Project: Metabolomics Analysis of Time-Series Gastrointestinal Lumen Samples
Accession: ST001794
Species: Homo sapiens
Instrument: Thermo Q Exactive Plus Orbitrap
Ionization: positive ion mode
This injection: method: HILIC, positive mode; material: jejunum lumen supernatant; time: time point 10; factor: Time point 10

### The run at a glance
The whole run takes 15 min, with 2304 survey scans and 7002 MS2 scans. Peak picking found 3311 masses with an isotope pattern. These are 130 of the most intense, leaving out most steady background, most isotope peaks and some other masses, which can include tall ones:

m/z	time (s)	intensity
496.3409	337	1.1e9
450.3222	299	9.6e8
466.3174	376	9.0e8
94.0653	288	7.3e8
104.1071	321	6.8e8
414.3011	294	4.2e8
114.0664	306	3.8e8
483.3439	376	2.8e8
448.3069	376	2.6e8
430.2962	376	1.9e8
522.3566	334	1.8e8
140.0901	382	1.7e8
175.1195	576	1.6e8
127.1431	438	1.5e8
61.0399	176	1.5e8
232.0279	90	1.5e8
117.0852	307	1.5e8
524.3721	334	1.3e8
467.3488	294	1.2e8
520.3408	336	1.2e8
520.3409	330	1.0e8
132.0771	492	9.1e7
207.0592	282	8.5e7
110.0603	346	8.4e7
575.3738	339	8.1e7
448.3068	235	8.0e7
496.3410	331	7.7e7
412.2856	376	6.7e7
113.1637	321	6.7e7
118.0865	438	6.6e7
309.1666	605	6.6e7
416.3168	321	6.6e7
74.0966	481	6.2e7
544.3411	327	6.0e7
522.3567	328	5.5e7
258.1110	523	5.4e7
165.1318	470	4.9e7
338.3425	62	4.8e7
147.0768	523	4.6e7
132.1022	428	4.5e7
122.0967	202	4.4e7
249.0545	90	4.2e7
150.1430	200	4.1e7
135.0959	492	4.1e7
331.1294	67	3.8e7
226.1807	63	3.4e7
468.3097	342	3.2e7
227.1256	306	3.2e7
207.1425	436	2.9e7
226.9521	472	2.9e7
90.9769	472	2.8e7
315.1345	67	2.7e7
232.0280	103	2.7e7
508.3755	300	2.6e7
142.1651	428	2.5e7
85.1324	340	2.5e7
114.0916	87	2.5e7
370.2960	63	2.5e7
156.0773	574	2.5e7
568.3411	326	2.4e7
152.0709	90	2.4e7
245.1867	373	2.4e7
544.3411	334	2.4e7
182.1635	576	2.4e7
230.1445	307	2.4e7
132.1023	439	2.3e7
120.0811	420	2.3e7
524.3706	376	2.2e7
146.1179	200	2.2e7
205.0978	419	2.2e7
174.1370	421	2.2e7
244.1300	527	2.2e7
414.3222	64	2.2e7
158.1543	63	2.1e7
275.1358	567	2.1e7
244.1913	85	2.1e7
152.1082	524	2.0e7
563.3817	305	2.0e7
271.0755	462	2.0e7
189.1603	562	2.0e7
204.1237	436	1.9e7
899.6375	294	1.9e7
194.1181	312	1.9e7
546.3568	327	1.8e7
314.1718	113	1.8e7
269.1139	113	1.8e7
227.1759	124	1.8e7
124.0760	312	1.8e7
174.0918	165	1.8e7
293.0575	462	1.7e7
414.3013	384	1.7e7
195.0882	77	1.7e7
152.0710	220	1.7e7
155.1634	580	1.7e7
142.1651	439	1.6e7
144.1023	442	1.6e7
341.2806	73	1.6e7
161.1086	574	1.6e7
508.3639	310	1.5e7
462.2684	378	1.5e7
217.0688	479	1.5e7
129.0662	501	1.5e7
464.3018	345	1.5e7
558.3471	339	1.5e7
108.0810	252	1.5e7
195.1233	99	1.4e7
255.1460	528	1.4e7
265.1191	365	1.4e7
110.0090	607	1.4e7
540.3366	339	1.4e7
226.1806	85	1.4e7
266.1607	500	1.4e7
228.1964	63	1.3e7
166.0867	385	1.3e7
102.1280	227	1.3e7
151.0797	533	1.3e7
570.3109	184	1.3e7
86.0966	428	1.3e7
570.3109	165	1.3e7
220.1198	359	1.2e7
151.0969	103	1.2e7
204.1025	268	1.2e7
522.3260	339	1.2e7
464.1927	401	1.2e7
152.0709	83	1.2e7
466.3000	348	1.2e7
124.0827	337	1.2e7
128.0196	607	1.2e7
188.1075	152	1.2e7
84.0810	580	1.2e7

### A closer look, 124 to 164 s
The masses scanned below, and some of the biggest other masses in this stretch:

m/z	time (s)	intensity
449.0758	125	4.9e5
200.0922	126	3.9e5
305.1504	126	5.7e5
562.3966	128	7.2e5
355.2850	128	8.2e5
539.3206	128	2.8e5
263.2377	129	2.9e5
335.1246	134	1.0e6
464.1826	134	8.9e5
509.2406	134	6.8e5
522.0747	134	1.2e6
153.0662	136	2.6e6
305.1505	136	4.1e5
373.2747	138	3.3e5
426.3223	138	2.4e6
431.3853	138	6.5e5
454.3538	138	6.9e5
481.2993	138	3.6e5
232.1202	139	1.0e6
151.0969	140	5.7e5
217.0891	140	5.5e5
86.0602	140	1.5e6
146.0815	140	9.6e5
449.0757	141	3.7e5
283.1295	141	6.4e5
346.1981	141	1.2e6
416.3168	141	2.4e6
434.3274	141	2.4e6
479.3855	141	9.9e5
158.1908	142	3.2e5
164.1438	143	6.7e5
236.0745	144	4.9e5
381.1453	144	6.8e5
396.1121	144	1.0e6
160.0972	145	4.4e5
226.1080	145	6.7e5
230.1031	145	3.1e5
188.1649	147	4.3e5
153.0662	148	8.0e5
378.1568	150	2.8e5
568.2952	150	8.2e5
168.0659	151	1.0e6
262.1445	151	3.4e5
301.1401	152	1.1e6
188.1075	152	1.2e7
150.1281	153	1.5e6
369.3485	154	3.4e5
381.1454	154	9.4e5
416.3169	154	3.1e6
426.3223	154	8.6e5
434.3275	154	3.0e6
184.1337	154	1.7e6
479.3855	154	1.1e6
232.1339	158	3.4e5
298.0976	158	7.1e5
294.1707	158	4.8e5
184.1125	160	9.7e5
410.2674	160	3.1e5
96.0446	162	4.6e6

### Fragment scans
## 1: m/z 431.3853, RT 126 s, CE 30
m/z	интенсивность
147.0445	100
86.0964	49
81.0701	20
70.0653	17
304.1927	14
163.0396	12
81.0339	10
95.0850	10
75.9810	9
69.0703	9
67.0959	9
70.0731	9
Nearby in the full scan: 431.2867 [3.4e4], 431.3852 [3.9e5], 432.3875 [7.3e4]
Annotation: Ion formula probably C24H51N2O4+. A better scan would help confirm this.

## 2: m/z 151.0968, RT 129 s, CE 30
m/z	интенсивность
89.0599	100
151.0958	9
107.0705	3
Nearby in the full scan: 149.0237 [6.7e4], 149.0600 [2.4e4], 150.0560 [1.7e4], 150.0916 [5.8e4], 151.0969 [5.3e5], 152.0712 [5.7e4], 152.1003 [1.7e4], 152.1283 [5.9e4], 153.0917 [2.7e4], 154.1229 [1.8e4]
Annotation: C6H15O4+; most likely C6H14O4 as [M+H]+. No structure assigned. (p = 0.77).
Chance of each structure for C6H14O4 [M+H]+: Triethylene glycol, OCCOCCOCCO (0.41) | other (0.59)
Annotated peaks: m/z 89.0599 C4H9O2+ (C2H6O2 lost) | m/z 151.0958 precursor

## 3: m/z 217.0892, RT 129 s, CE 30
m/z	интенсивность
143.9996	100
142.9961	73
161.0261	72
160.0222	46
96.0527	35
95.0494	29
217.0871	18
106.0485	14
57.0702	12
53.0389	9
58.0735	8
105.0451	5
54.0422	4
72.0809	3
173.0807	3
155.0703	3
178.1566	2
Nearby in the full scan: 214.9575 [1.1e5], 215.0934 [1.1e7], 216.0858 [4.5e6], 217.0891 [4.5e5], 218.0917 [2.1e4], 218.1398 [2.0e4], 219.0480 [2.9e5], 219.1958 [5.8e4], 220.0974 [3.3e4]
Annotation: Likely magnesium adduct ion: MgC4H16N3O4Na+. (p = 0.55)

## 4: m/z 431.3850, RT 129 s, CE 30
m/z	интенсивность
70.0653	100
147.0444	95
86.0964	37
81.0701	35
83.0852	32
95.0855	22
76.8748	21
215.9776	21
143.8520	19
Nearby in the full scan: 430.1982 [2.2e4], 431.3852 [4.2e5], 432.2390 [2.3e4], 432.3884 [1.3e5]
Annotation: Fragments with one fitting formula: 95.0855 C7H11+, 86.0964 C5H12N+, 81.0701 C6H9+, 70.0653 C4H8N+. No confident formula. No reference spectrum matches.

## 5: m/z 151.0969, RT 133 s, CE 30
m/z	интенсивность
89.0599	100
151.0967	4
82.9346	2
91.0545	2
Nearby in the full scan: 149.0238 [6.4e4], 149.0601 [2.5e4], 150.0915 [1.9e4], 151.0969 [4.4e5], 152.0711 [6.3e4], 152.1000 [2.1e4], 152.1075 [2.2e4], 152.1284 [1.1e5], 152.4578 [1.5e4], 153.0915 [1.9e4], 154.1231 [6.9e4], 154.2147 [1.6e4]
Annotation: C6H15O4+; most likely C6H14O4 as [M+H]+. No structure assigned. (p = 0.77).
Chance of each structure for C6H14O4 [M+H]+: Triethylene glycol, OCCOCCOCCO (0.41) | other (0.59)
Annotated peaks: m/z 89.0599 C4H9O2+ (C2H6O2 lost) | m/z 151.0967 precursor

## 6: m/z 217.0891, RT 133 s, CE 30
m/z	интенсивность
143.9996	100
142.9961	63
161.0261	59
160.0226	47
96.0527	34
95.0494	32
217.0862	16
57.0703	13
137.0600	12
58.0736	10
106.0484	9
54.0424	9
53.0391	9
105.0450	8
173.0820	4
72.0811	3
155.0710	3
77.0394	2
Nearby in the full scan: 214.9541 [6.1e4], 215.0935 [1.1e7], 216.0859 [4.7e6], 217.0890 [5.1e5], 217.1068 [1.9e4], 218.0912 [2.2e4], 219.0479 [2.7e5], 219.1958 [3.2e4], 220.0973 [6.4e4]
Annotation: Likely magnesium adduct ion: MgC4H16N3O4Na+. (p = 0.55)

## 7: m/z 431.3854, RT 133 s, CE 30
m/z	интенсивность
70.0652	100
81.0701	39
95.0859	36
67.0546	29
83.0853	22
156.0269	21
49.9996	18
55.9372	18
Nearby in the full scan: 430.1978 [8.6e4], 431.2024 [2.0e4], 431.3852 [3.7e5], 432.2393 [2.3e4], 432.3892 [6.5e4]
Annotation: Tentative formulas, best first: C24H51N2O4+ 0.90. If C24H51N2O4+: peaks explained: 95.0859 C7H11+, 83.0853 C6H11+, 81.0701 C6H9+, 70.0652 C4H8N+, 67.0546 C5H7+. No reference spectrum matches.

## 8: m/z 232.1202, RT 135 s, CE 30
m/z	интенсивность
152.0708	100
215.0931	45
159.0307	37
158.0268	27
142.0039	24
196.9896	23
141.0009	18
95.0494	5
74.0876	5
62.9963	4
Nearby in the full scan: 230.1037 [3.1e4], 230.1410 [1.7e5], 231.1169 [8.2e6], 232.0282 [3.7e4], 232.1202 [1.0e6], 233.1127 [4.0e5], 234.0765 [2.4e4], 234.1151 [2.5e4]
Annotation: Precursor loses NH3 to 215.0931. Fragments with one fitting formula: 95.0494 C6H7O+. No confident formula. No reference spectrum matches.

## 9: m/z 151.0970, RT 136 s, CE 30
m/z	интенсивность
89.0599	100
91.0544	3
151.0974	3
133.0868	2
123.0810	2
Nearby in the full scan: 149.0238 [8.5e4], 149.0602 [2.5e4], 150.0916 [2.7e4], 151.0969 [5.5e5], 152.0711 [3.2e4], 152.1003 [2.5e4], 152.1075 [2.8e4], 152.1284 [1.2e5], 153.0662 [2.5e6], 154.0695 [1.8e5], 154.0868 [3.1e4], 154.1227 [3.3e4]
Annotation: [M+H]+ of C6H14O4, probably Triethylene glycol, OCCOCCOCCO. (p = 0.81). Class: Organooxygen compounds.
Chance of each structure for C6H14O4 [M+H]+: Triethylene glycol, OCCOCCOCCO (0.81) | other (0.19)
Annotated peaks: m/z 89.0599 C4H9O2+ (*CCOCCO) | m/z 151.0974 precursor

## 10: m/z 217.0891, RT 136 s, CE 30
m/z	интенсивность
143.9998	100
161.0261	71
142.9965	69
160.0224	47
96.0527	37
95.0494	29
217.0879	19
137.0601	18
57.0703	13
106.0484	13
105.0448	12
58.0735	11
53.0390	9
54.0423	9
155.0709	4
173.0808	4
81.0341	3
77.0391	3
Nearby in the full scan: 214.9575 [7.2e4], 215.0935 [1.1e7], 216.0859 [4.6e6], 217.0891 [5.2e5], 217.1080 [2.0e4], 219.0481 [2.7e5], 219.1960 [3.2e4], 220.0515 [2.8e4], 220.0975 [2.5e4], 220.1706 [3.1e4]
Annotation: Likely magnesium adduct ion: MgC4H16N3O4Na+. (p = 0.55)

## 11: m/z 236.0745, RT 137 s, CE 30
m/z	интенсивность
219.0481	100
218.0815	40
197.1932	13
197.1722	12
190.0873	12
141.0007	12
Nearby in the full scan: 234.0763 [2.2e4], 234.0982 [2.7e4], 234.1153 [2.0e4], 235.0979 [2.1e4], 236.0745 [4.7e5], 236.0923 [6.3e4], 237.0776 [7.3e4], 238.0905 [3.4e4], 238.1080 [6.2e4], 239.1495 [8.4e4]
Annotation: [M+NH4]+ of C12H10O2S, probably Diphenylsulfone, O=S(=O)(c1ccccc1)c1ccccc1. (p = 0.88).
Chance of each structure for C12H10O2S [M+NH4]+: Diphenylsulfone, O=S(=O)(c1ccccc1)c1ccccc1 (0.88) | other (0.12)
Annotated peaks: m/z 141.0007 C6H5O2S+ (*S(=O)(=O)c1ccccc1) | m/z 190.0873 C11H12NO2+ (CH2S lost) | m/z 219.0481 C12H11O2S+ (NH3 lost)

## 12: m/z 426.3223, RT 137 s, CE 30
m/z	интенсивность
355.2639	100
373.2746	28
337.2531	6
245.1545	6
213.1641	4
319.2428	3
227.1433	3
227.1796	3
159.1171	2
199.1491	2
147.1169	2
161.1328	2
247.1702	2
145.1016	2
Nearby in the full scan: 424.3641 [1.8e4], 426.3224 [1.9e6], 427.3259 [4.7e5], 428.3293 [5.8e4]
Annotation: C24H40O5, seen as [M+NH4]+. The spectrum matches cholic acid, CC(CCC(=O)O)C1CCC2C3C(O)CC4CC(O)CCC4(C)C3CC(O)C12C (MSI level 2).
Annotated peaks: m/z 145.1016 C11H13+ | m/z 147.1169 C11H15+ | m/z 159.1171 C12H15+ | m/z 161.1328 C12H17+ | m/z 199.1491 C15H19+ | m/z 213.1641 C16H21+ | m/z 227.1433 C16H19O+ | m/z 227.1796 C17H23+ | m/z 337.2531 C24H33O+ | m/z 355.2639 C24H35O2+ | m/z 373.2746 C24H37O3+ (2 H2O + NH3 lost)

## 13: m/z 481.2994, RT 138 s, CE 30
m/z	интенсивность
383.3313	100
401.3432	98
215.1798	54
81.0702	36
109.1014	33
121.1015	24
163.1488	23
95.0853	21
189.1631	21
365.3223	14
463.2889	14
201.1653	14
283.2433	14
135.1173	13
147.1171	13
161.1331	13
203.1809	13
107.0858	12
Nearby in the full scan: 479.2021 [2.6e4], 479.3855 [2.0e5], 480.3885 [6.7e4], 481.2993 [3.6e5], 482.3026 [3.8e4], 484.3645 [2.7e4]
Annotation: Ion formula probably C27H45O5S+. (p = 0.67).
Annotated peaks: m/z 81.0702 C6H9+ | m/z 95.0853 C7H11+ | m/z 107.0858 C8H11+ | m/z 109.1014 C8H13+ | m/z 121.1015 C9H13+ | m/z 135.1173 C10H15+ | m/z 147.1171 C11H15+ | m/z 161.1331 C12H17+ | m/z 163.1488 C12H19+ | m/z 203.1809 C15H23+ | m/z 215.1798 C16H23+ | m/z 283.2433 C21H31+ | m/z 383.3313 C27H43O+ (H2O4S lost) | m/z 401.3432 C27H45O2+ (SO3 lost) | m/z 463.2889 C27H43O4S+ (H2O lost)

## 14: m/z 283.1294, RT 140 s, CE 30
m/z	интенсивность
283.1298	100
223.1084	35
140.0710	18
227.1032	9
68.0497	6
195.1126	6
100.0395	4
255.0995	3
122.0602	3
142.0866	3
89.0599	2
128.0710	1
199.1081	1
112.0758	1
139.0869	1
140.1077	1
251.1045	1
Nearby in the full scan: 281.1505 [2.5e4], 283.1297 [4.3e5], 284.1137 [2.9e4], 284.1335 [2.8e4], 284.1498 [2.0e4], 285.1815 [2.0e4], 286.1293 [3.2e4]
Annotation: Ion formula C13H19N2O5+; adduct and structure open. (p = 0.98).
Annotated peaks: m/z 68.0497 C4H6N+ | m/z 89.0599 C4H9O2+ | m/z 100.0395 C4H6NO2+ | m/z 122.0602 C7H8NO+ | m/z 140.0710 C7H10NO2+ | m/z 142.0866 C7H12NO2+ | m/z 195.1126 C10H15N2O2+ (C3H4O3 lost) | m/z 223.1084 C11H15N2O3+ (C2H4O2 lost) | m/z 227.1032 C10H15N2O4+ (C3H4O lost) | m/z 283.1298 precursor

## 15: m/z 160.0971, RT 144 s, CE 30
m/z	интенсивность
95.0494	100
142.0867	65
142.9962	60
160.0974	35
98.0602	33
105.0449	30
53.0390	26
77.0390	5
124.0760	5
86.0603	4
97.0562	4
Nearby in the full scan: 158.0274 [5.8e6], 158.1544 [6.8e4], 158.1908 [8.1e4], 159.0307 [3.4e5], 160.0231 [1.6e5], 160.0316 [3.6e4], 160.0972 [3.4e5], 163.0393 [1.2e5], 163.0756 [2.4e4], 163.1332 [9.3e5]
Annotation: C7H14NO3+; most likely C7H13NO3 as [M+H]+. No structure assigned. (p = 0.91).
Chance of each structure for C7H13NO3 [M+H]+: calystegine A3, OC1CC2CCC(O)(N2)C1O (0.13) | 8-azabicyclo[3.2.1]octane-1,2,7-triol, OC1CCC2CC(O)C1(O)N2 (0.08) | other (0.79)
Annotated peaks: m/z 53.0390 C4H5+ | m/z 77.0390 C6H5+ | m/z 86.0603 C4H8NO+ (C3H6O2 lost) | m/z 95.0494 C6H7O+ | m/z 98.0602 C5H8NO+ (C2H6O2 lost) | m/z 124.0760 C7H10NO+ (2 H2O lost) | m/z 142.0867 C7H12NO2+ (H2O lost) | m/z 160.0974 precursor

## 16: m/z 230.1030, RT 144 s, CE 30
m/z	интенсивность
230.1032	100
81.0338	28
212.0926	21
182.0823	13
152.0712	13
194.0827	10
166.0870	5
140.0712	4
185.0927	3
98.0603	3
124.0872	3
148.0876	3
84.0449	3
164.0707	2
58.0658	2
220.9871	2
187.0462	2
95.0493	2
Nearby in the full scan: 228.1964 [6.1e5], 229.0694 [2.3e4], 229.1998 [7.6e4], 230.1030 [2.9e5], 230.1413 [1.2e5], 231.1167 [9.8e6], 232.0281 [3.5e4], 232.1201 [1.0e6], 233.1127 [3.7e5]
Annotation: Ion formula probably C10H16NO5+. (p = 0.70).
Chance of each structure for C10H17NO6 [M+H-H2O]+: C=CC(=O)N(C)C1C(O)OC(CO)C(O)C1O (0.10) | CC(=O)N(C(C)=O)C1COC(CO)C(O)C1O (in silico) (0.05) | other (0.85)
Annotated peaks: m/z 58.0658 C3H8N+ | m/z 81.0338 C5H5O+ | m/z 84.0449 C4H6NO+ | m/z 95.0493 C6H7O+ | m/z 98.0603 C5H8NO+ | m/z 140.0712 C7H10NO2+ (C3H6O3 lost) | m/z 152.0712 C8H10NO2+ (C2H6O3 lost) | m/z 164.0707 C9H10NO2+ | m/z 166.0870 C9H12NO2+ (CH2O2 + H2O lost) | m/z 182.0823 C9H12NO3+ (CH4O2 lost) | m/z 194.0827 C10H12NO3+ (2 H2O lost) | m/z 212.0926 C10H14NO4+ (H2O lost) | m/z 230.1032 precursor

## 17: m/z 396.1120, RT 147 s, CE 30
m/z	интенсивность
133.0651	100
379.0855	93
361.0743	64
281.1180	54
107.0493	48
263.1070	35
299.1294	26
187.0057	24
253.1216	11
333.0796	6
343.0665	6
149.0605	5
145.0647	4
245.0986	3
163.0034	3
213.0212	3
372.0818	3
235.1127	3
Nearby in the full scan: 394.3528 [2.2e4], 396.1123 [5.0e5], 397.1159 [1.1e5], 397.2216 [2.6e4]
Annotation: Tentatively Enterolactone 3''-sulfate, O=C1OCC(Cc2cccc(OS(=O)(=O)O)c2)C1Cc1cccc(O)c1 or a related isomer (C18H18O7S, [M+NH4]+). (p = 0.53).
Annotated peaks: m/z 107.0493 C7H7O+ | m/z 133.0651 C9H9O+ | m/z 149.0605 C9H9O2+ | m/z 187.0057 C7H7O4S+ | m/z 299.1294 C18H19O4+ (H3NO3S lost) | m/z 333.0796 C17H17O5S+ (CH5NO2 lost) | m/z 361.0743 C18H17O6S+ (H2O + NH3 lost) | m/z 379.0855 C18H19O7S+ (NH3 lost)

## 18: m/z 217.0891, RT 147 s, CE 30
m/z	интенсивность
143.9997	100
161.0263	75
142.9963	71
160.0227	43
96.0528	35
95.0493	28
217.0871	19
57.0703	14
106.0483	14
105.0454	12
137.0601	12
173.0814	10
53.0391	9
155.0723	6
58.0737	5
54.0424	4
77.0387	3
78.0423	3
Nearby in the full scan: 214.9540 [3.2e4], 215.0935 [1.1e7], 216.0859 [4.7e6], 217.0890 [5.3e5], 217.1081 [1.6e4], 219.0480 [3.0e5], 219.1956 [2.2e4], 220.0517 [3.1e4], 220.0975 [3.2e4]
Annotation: Likely magnesium adduct ion: MgC4H16N3O4Na+. (p = 0.55)

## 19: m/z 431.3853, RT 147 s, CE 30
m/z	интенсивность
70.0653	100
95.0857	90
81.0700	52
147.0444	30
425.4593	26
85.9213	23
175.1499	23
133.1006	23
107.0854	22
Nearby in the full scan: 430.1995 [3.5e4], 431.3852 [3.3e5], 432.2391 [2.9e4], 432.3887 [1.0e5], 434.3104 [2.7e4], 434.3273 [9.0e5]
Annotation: Tentative formulas, best first: C24H51N2O4+ 0.72. If C24H51N2O4+: fragments: 133.1006 C10H13+, 107.0854 C8H11+, 95.0857 C7H11+, 81.0700 C6H9+, 70.0653 C4H8N+. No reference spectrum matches.

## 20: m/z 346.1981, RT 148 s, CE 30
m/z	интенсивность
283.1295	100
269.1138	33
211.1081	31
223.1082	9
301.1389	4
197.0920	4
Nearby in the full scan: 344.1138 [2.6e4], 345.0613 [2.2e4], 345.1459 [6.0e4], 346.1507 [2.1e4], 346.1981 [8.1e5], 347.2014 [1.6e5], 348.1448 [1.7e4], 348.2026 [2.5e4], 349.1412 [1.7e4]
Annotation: Tentative formulas, best first: C15H28N3O6+ 0.89. The first would be C15H27N3O6 as [M+H]+. If C15H28N3O6+: assigned product ions: 283.1295 C13H19N2O5+, 269.1138 C12H17N2O5+, 211.1081 C10H15N2O3+. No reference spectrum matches.

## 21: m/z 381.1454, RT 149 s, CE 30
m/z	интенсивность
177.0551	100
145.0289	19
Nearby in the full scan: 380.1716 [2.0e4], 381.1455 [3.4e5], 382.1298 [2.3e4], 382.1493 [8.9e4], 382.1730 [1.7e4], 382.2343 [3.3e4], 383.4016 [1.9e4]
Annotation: Tentatively COc1cc(C=CC(=O)NC(Cc2c[nH]c3ccccc23)C(=O)O)ccc1O (C21H20N2O5, [M+H]+). (p = 0.50).
Chance of each structure for C21H20N2O5 [M+H]+: COc1cc(C=CC(=O)NC(Cc2c[nH]c3ccccc23)C(=O)O)ccc1O (0.50) | COc1cc(C=CC(=O)OC(=O)C(N)Cc2c[nH]c3ccccc23)ccc1O (in silico) (0.04) | other (0.46)
Annotated peaks: m/z 145.0289 C9H5O2+ | m/z 177.0551 C10H9O3+

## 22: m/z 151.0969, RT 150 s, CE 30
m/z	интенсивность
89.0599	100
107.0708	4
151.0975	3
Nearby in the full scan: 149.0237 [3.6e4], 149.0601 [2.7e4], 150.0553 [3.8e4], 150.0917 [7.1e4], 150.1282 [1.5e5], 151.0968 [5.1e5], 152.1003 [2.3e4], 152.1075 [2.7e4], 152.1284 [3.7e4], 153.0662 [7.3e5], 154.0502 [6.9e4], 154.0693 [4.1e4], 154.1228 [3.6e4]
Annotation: C6H15O4+; most likely C6H14O4 as [M+H]+. No structure assigned. (p = 0.77).
Chance of each structure for C6H14O4 [M+H]+: Triethylene glycol, OCCOCCOCCO (0.41) | other (0.59)
Annotated peaks: m/z 89.0599 C4H9O2+ (C2H6O2 lost) | m/z 151.0975 precursor

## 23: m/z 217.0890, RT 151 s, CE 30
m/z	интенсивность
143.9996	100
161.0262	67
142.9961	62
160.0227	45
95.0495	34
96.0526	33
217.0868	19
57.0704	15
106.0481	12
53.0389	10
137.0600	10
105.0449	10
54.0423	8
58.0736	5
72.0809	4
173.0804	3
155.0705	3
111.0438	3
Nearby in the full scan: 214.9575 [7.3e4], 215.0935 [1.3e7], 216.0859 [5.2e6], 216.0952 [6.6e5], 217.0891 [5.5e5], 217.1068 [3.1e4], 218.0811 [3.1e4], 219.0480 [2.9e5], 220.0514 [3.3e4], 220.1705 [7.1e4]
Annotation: Likely magnesium adduct ion: MgC4H16N3O4Na+. (p = 0.55)

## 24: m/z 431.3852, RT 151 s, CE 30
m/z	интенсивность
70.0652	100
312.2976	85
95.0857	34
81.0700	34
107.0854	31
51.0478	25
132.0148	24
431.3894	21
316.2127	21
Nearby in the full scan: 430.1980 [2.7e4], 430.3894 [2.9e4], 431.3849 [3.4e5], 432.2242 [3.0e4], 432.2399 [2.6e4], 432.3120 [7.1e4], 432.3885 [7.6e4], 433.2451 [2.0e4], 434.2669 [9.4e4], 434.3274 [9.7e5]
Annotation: Fragments with one fitting formula: 107.0854 C8H11+, 95.0857 C7H11+, 81.0700 C6H9+, 70.0652 C4H8N+. No confident formula. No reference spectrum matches.

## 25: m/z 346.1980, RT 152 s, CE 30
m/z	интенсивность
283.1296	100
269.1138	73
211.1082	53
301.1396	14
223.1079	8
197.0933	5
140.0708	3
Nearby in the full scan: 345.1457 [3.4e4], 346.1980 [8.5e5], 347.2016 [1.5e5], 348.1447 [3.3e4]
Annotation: C15H28N3O6+ fits the precursor's mass; [M+H]+ of C15H27N3O6. Structure not assigned.
Annotated peaks: m/z 197.0933 C9H13N2O3+ | m/z 211.1082 C10H15N2O3+ | m/z 269.1138 C12H17N2O5+ | m/z 283.1296 C13H19N2O5+ | m/z 301.1396 C13H21N2O6+ (C2H7N lost)

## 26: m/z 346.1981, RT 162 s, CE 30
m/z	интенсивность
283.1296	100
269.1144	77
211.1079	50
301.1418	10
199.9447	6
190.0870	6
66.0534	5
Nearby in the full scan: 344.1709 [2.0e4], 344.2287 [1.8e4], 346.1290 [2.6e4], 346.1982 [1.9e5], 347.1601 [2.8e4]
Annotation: Tentative formulas, best first: C15H28N3O6+ 0.73. The first would be C15H27N3O6 as [M+H]+. If C15H28N3O6+: assigned product ions: 283.1296 C13H19N2O5+, 269.1144 C12H17N2O5+, 211.1079 C10H15N2O3+, 190.0870 C11H12NO2+. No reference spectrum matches.

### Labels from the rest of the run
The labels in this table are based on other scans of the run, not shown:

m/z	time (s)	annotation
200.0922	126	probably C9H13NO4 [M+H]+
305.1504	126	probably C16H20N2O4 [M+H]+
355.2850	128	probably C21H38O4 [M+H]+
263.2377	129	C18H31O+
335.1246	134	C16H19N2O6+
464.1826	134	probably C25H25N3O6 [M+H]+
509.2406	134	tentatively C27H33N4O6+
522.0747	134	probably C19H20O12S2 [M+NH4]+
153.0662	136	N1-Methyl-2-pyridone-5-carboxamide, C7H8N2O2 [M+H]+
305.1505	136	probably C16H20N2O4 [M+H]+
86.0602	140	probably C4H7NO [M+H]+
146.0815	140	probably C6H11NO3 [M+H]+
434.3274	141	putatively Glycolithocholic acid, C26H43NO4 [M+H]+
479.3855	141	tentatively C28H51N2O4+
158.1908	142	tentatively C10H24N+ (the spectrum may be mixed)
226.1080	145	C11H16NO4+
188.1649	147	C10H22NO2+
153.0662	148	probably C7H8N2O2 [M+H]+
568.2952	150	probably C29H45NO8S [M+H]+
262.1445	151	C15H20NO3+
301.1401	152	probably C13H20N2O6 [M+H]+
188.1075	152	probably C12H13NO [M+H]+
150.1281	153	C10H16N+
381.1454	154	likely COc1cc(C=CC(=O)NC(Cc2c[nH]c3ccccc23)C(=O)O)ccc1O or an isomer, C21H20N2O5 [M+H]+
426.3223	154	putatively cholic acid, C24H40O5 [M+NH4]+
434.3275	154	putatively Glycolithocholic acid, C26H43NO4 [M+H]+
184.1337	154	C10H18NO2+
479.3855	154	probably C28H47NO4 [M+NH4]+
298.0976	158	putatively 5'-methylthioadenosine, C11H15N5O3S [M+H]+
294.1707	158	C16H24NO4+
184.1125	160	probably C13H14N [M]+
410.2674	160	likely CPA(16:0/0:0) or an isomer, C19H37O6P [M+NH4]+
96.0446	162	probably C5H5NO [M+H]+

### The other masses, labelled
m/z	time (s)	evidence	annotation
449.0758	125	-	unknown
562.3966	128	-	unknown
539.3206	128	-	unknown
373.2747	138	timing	probably [M+H-2H2O]+ of the molecule that gives 426.3223 (putatively cholic acid)
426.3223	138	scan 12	putatively cholic acid, C24H40O5 [M+NH4]+
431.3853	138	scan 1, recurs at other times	tentatively C24H51N2O4+ (perhaps background, or a peak's tail)
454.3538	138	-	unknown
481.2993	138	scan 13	tentatively C27H45O5S+
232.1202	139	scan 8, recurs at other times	unknown (perhaps background, or a peak's tail)
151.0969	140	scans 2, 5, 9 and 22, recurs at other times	likely Triethylene glycol, C6H14O4 [M+H]+, usually a lab contaminant (perhaps background, or a peak's tail)
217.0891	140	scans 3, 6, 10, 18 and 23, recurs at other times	probably a magnesium adduct ion (perhaps background, or a peak's tail)
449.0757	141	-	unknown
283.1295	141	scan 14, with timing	C13H19N2O5+, probably an in-source fragment of the molecule that gives 346.1981 (C15H27N3O6)
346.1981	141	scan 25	probably C15H27N3O6 [M+H]+
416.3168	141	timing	probably [M+H-H2O]+ of the molecule that gives 434.3274 (putatively Glycolithocholic acid)
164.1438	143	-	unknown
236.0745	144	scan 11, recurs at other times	likely Diphenylsulfone, C12H10O2S [M+NH4]+, usually a lab contaminant (perhaps background, or a peak's tail)
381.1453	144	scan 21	tentatively COc1cc(C=CC(=O)NC(Cc2c[nH]c3ccccc23)C(=O)O)ccc1O, C21H20N2O5 [M+H]+
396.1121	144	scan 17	tentatively Enterolactone 3''-sulfate or an isomer, C18H18O7S [M+NH4]+
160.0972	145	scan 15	probably C7H13NO3 [M+H]+
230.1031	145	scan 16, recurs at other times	tentatively C10H16NO5+ (perhaps background, or a peak's tail)
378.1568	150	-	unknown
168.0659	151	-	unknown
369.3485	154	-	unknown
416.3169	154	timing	probably [M+H-H2O]+ of the molecule that gives 434.3275 (putatively Glycolithocholic acid)
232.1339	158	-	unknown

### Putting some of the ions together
- At 138 s, 2 masses probably come from one molecule, putatively cholic acid (C24H40O5): 426.3223 [M+NH4]+ and 373.2747 [M+H-2H2O]+.
- At 141 s, 2 masses probably come from one molecule, C15H27N3O6: 346.1981 [M+H]+ and 283.1295 fragment.
- At 141 s, 2 masses probably come from one molecule, putatively Glycolithocholic acid (C26H43NO4): 434.3274 [M+H]+ and 416.3168 [M+H-H2O]+.
- At 154 s, 2 masses probably come from one molecule, putatively Glycolithocholic acid (C26H43NO4): 434.3275 [M+H]+ and 416.3169 [M+H-H2O]+.